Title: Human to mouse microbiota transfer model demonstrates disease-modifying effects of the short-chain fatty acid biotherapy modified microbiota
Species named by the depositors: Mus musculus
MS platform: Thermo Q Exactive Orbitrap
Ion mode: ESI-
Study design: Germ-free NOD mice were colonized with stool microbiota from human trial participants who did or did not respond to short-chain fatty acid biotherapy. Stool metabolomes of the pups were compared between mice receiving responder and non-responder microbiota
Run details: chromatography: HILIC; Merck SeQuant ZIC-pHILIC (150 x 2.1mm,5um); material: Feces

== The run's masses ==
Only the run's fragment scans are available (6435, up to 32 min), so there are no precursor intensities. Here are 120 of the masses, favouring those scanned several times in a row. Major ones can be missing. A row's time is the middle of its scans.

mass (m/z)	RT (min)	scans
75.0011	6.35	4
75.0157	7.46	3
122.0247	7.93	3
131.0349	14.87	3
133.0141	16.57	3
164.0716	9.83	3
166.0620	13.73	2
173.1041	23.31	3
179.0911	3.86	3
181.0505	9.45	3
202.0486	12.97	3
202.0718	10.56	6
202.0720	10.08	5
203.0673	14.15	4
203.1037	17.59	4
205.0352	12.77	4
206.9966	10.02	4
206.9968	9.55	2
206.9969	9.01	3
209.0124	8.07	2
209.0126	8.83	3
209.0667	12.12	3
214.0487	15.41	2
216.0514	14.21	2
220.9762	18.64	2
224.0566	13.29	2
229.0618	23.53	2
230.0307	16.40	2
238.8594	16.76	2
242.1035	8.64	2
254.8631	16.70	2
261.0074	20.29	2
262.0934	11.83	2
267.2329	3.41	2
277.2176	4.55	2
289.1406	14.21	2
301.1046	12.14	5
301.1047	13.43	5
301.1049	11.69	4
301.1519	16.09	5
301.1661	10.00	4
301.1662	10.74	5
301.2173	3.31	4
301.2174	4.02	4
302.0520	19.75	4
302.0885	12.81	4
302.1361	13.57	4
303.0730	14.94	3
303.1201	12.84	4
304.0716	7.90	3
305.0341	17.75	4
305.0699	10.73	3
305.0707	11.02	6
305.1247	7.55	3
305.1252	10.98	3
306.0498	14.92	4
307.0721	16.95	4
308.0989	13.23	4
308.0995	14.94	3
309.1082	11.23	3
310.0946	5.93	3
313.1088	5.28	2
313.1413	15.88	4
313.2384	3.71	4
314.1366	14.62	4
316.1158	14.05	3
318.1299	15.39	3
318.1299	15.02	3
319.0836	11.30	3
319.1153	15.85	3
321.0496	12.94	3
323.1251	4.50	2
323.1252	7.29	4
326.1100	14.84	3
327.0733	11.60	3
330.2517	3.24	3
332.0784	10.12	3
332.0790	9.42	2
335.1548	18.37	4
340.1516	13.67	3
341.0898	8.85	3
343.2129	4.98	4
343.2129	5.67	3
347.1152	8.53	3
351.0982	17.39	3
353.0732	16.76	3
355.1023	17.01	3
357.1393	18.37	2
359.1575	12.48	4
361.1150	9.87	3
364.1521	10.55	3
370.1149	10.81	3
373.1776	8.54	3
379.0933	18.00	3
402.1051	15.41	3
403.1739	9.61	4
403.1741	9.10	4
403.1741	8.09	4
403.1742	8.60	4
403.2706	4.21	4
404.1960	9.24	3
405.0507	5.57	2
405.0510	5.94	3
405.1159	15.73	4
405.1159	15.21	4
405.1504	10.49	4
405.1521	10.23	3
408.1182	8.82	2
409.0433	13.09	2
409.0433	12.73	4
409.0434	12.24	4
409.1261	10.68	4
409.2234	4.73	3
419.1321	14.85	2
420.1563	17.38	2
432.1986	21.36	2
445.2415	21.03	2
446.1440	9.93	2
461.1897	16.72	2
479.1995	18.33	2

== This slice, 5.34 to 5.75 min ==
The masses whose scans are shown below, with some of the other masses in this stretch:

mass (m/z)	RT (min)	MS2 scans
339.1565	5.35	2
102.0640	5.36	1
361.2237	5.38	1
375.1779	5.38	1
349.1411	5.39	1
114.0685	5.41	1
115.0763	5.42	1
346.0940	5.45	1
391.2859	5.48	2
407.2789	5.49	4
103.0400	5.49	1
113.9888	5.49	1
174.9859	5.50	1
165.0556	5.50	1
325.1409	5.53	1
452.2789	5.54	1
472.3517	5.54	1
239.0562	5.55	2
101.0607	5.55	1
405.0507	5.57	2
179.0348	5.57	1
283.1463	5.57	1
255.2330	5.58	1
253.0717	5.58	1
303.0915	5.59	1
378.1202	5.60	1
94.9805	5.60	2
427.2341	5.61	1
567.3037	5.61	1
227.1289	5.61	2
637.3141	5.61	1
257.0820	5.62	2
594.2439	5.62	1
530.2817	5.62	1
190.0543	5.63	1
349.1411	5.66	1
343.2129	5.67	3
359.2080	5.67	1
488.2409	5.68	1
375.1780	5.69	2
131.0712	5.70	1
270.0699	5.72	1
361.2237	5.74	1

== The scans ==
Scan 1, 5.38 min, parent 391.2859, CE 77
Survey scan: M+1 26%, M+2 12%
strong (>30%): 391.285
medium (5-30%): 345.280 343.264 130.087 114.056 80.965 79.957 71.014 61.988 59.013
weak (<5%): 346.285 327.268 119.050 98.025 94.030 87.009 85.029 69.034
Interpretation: Mass differences fit CH2O2 to 345.280. Small ions: 130.087 C6H12NO2-, 114.056 C5H8NO2-, 71.014 C3H3O2-, 69.034 C4H5O-, 59.013 C2H3O2-. No formula scored well. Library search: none.

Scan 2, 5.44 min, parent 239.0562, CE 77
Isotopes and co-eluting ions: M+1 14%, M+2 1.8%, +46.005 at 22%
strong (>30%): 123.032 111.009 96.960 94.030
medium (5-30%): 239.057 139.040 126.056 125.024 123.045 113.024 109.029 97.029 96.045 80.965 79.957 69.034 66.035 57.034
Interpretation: Small ions: 125.024 C6H5O3-, 123.045 C7H7O2-, 111.009 C5H3O3-, 94.030 C5H4NO-, 66.035 C4H4N-. No formula scored well. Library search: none.

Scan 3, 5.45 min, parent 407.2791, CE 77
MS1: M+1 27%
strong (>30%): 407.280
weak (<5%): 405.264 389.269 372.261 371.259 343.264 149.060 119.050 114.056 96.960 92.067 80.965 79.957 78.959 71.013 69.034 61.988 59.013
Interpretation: Fragment formulas: 389.269 C24H37O4-, 371.259 C24H35O3-. The ion is C24H39O5-. Estimated probability 0.98.

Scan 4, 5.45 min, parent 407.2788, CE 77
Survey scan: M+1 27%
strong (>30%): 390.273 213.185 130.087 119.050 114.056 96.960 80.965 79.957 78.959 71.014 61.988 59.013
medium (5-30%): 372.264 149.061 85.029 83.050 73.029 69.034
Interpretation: The ion is C24H39O5-. A better scan would help confirm this. Some main peaks are unassigned, so the spectrum may be mixed.

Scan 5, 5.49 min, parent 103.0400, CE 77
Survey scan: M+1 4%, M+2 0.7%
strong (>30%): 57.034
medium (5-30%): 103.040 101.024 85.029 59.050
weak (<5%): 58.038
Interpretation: The ion is C4H7O3-. Estimated probability 1.00.

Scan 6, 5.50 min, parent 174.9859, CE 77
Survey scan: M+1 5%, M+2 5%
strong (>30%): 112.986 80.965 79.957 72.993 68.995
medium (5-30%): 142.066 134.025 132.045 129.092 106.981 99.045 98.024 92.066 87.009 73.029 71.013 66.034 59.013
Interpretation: Small ions: 72.993 C2HO3-. No formula scored well. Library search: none.

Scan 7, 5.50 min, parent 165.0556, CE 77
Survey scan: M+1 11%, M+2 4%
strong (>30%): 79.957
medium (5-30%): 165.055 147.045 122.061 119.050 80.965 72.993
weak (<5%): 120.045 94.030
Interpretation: Mass differences fit H2O to 147.045, CH2O2 to 119.050. Assigned product ions: 147.045 C9H7O2-, 119.050 C8H7O-. The ion is C9H9O3-. Some main peaks are unassigned, so the spectrum may be mixed.

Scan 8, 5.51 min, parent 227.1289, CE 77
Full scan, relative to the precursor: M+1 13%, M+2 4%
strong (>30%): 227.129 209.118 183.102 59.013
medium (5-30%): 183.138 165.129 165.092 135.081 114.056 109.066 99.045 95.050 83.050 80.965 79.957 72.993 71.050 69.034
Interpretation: Fragment formulas: 209.118 C12H17O3-, 183.102 C10H15O3-, 165.129 C11H17O-, 59.013 C2H3O2-. C12H19O4-; most likely C12H20O4 as [M-H]-. No structure assigned. Estimated probability 0.94.

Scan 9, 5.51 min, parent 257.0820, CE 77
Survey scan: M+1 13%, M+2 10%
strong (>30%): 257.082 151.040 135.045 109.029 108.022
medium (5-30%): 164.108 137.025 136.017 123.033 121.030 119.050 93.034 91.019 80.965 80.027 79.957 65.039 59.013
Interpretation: Fragment formulas: 151.040 C8H7O3-, 135.045 C8H7O2-, 109.029 C6H5O2-, 59.013 C2H3O2-. C15H13O4-; most likely C15H14O4 as [M-H]-. No structure assigned. Estimated probability 0.98.

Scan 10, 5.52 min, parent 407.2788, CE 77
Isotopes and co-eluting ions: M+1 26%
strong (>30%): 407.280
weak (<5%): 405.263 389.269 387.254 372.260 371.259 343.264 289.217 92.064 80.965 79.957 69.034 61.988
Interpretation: Peaks explained: 389.269 C24H37O4-, 371.259 C24H35O3-, 69.034 C4H5O-. The ion is C24H39O5-. Estimated probability 0.98. Likely class: Steroids and steroid derivatives.

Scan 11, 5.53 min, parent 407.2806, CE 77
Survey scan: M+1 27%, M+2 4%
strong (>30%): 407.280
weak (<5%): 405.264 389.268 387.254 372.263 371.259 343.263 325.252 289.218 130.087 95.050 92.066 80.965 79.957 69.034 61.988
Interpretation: Fragments: 389.268 C24H37O4-, 371.259 C24H35O3-, 343.263 C23H35O2-. The ion is C24H39O5-. Estimated probability 0.98.

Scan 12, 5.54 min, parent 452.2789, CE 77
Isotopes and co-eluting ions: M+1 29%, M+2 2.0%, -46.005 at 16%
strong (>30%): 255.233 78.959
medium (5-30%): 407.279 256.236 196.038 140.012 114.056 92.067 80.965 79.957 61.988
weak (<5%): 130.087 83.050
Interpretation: LPE 16:0, C21H44NO7P, [M-H]-; lysophosphatidylethanolamine by its class-specific fragments.

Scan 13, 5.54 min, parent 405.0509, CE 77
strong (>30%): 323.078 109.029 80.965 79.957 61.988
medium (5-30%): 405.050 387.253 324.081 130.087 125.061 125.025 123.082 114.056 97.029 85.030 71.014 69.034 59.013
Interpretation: Tentative formulas, best first: C16H13N4O7S-, score 0.69. Assuming C16H13N4O7S-: fragment formulas: 323.078 C16H11N4O4-, 109.029 C6H5O2-, 80.965 HO3S-, 71.014 C3H3O2-. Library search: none. The spectrum may be mixed.

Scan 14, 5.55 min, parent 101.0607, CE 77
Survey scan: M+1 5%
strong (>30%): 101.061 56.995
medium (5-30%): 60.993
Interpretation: Best ion formula, uncertain: C5H9O2-.

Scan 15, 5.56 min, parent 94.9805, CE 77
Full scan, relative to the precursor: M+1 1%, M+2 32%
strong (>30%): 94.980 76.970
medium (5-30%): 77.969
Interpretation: Reads as inorganic or metal-containing ion. A better scan would help confirm this. Estimated probability 0.78.

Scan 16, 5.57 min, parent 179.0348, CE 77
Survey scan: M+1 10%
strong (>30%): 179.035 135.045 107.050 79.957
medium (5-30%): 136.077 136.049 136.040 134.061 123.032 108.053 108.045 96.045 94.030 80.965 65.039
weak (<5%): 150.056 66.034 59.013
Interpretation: Assigned product ions: 135.045 C8H7O2-, 107.050 C7H7O-. C9H7O4-; most likely C9H8O4 as [M-H]-. No structure assigned. Estimated probability 0.98.

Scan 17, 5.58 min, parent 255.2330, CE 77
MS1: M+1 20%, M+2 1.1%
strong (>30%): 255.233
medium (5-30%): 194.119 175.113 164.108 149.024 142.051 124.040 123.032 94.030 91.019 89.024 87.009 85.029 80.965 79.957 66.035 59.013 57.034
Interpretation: Fragments: 85.029 C4H5O2-, 59.013 C2H3O2-, 57.034 C3H5O-. Best ion formula, uncertain: C16H31O2-.

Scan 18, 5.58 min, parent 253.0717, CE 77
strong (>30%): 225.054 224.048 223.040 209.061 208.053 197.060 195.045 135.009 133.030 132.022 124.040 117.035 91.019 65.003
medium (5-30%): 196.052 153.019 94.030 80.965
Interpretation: Mass differences fit C6H10O5 to 91.019. Small ions: 124.040 C6H6NO2-, 94.030 C5H4NO-. No formula scored well. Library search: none. The spectrum may be mixed.

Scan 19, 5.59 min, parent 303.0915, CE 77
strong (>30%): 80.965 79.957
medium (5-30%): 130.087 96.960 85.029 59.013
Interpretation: Small ions: 85.029 C4H5O2-, 59.013 C2H3O2-. No formula scored well. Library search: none. The spectrum may be mixed.

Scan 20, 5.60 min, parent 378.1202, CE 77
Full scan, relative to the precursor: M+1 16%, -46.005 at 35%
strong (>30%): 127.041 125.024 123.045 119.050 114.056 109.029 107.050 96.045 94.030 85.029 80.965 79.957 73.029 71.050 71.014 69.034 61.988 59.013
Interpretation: Small ions: 125.024 C6H5O3-, 96.045 C5H6NO-, 71.014 C3H3O2-, 69.034 C4H5O-, 59.013 C2H3O2-. No formula scored well. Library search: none.

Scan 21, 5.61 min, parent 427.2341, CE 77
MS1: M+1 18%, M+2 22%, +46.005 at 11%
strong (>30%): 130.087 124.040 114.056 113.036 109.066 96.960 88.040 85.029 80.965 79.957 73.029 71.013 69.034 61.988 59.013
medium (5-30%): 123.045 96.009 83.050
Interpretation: Fragments: 85.029 C4H5O2-, 73.029 C3H5O2-, 59.013 C2H3O2-. Best ion formula, uncertain: C22H35O8-. Some main peaks are unassigned, so the spectrum may be mixed.

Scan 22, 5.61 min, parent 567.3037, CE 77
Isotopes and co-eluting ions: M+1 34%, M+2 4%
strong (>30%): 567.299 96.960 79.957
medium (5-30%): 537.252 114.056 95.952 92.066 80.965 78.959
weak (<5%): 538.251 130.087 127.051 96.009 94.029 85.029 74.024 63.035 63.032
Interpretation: Small ions: 114.056 C5H8NO2-, 96.009 C4H2NO2-, 94.029 C5H4NO-, 85.029 C4H5O2-. No formula scored well. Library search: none.

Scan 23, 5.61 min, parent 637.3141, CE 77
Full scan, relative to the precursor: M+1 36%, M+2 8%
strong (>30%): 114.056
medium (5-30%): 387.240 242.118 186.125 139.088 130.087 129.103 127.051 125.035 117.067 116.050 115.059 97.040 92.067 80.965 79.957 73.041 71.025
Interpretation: Small ions: 127.051 C5H7N2O2-, 117.067 C4H9N2O2-, 116.050 C8H6N-, 114.056 C5H8NO2-, 73.041 C2H5N2O-. No formula scored well. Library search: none.

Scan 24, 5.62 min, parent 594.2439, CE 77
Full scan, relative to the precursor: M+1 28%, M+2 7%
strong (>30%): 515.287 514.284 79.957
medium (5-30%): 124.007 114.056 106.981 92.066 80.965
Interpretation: C26H44NO10S2-; most likely C26H45NO10S2 as [M-H]-. No structure assigned. Estimated probability 0.82. Likely class: Steroids and steroid derivatives.
Structure candidates for C26H45NO10S2 [M-H]-, most likely first: CC(CCC(=O)NCCS(=O)(=O)O)C1CCC2C3C(OS(=O)(=O)O)CC4CC(O)CCC4(C)C3CC(O)C12C: 0.13; CC(CCC(=O)NCCS(=O)(=O)O)C1CCC2C3C(OS(=O)(=O)O)C(O)C4CC(O)CCC4(C)C3CCC12C: 0.11; 3-Sulfocholyltaurine, CC(CCC(=O)NCCS(=O)(=O)O)C1CCC2C3C(O)CC4CC(OS(=O)(=O)O)CCC4(C)C3CC(O)C12C: 0.10; not listed: 0.66

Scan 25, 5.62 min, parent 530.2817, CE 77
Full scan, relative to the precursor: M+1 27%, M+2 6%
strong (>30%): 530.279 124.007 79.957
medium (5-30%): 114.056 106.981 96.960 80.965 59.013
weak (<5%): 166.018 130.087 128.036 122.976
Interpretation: Small ions: 114.056 C5H8NO2-, 59.013 C2H3O2-. No formula scored well. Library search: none. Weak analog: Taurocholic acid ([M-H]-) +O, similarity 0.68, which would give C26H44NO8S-.

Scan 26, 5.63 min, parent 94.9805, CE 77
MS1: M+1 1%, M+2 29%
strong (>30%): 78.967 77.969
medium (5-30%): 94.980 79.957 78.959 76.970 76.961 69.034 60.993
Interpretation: Reads as inorganic or metal-containing ion. Estimated probability 0.80.

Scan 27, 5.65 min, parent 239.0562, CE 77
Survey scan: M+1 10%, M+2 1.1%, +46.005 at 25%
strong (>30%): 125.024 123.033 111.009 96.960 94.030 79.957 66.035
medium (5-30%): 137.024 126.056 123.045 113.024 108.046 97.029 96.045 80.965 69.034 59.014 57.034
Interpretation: Assigned product ions: 125.024 C6H5O3-, 111.009 C5H3O3-. Best ion formula, uncertain: C11H11O6-. Estimated probability 0.79.

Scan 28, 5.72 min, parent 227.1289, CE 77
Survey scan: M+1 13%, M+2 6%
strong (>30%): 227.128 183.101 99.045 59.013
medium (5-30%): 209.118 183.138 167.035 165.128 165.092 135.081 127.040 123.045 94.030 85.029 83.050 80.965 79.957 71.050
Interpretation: Fragments: 99.045 C5H7O2-, 59.013 C2H3O2-. C12H19O4-; most likely C12H20O4 as [M-H]-. No structure assigned. Estimated probability 0.95.

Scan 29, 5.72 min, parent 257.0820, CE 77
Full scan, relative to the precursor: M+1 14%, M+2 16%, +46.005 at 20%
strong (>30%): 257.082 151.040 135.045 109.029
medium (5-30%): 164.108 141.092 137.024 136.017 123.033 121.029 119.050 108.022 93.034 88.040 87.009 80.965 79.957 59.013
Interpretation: Assigned ions: 151.040 C8H7O3-, 135.045 C8H7O2-, 109.029 C6H5O2-, 93.034 C6H5O-. C15H13O4-; most likely C15H14O4 as [M-H]-. No structure assigned. Estimated probability 0.99.

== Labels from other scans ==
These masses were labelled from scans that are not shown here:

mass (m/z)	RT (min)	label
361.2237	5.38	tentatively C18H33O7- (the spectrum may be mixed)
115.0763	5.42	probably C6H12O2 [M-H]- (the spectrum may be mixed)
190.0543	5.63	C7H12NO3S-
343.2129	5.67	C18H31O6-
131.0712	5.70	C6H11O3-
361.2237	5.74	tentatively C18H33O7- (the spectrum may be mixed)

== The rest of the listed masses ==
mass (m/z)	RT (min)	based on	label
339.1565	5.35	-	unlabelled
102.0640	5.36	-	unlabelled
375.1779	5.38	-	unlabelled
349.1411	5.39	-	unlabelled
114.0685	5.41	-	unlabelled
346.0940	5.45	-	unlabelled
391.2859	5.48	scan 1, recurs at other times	unlabelled (perhaps background, or a peak's tail)
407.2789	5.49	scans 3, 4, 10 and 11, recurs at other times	C24H39O5- (perhaps background, or a peak's tail)
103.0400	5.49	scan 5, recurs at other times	C4H7O3- (perhaps background, or a peak's tail)
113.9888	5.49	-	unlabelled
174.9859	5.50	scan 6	unlabelled
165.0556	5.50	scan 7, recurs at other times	probably C9H9O3- (the spectrum may be mixed) (perhaps background, or a peak's tail)
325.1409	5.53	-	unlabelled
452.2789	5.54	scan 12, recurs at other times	LPE 16:0, C21H44NO7P [M-H]- (perhaps background, or a peak's tail)
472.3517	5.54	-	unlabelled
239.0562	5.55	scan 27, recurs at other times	tentatively C11H11O6- (perhaps background, or a peak's tail)
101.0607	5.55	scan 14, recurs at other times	tentatively C5H9O2- (perhaps background, or a peak's tail)
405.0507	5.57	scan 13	unlabelled
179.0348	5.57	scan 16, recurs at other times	probably C9H8O4 [M-H]- (perhaps background, or a peak's tail)
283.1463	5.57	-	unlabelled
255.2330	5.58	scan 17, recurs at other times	tentatively C16H31O2- (perhaps background, or a peak's tail)
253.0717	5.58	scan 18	unlabelled
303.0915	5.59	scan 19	unlabelled
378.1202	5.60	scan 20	unlabelled
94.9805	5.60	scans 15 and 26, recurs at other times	probably an inorganic or metal-containing ion (perhaps background, or a peak's tail)
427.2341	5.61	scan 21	tentatively C22H35O8- (the spectrum may be mixed)
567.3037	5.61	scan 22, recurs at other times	unlabelled (perhaps background, or a peak's tail)
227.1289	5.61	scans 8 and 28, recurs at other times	probably C12H20O4 [M-H]- (perhaps background, or a peak's tail)
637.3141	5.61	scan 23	unlabelled
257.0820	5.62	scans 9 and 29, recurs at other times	probably C15H14O4 [M-H]- (perhaps background, or a peak's tail)
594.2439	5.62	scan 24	probably C26H45NO10S2 [M-H]-
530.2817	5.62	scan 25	unlabelled
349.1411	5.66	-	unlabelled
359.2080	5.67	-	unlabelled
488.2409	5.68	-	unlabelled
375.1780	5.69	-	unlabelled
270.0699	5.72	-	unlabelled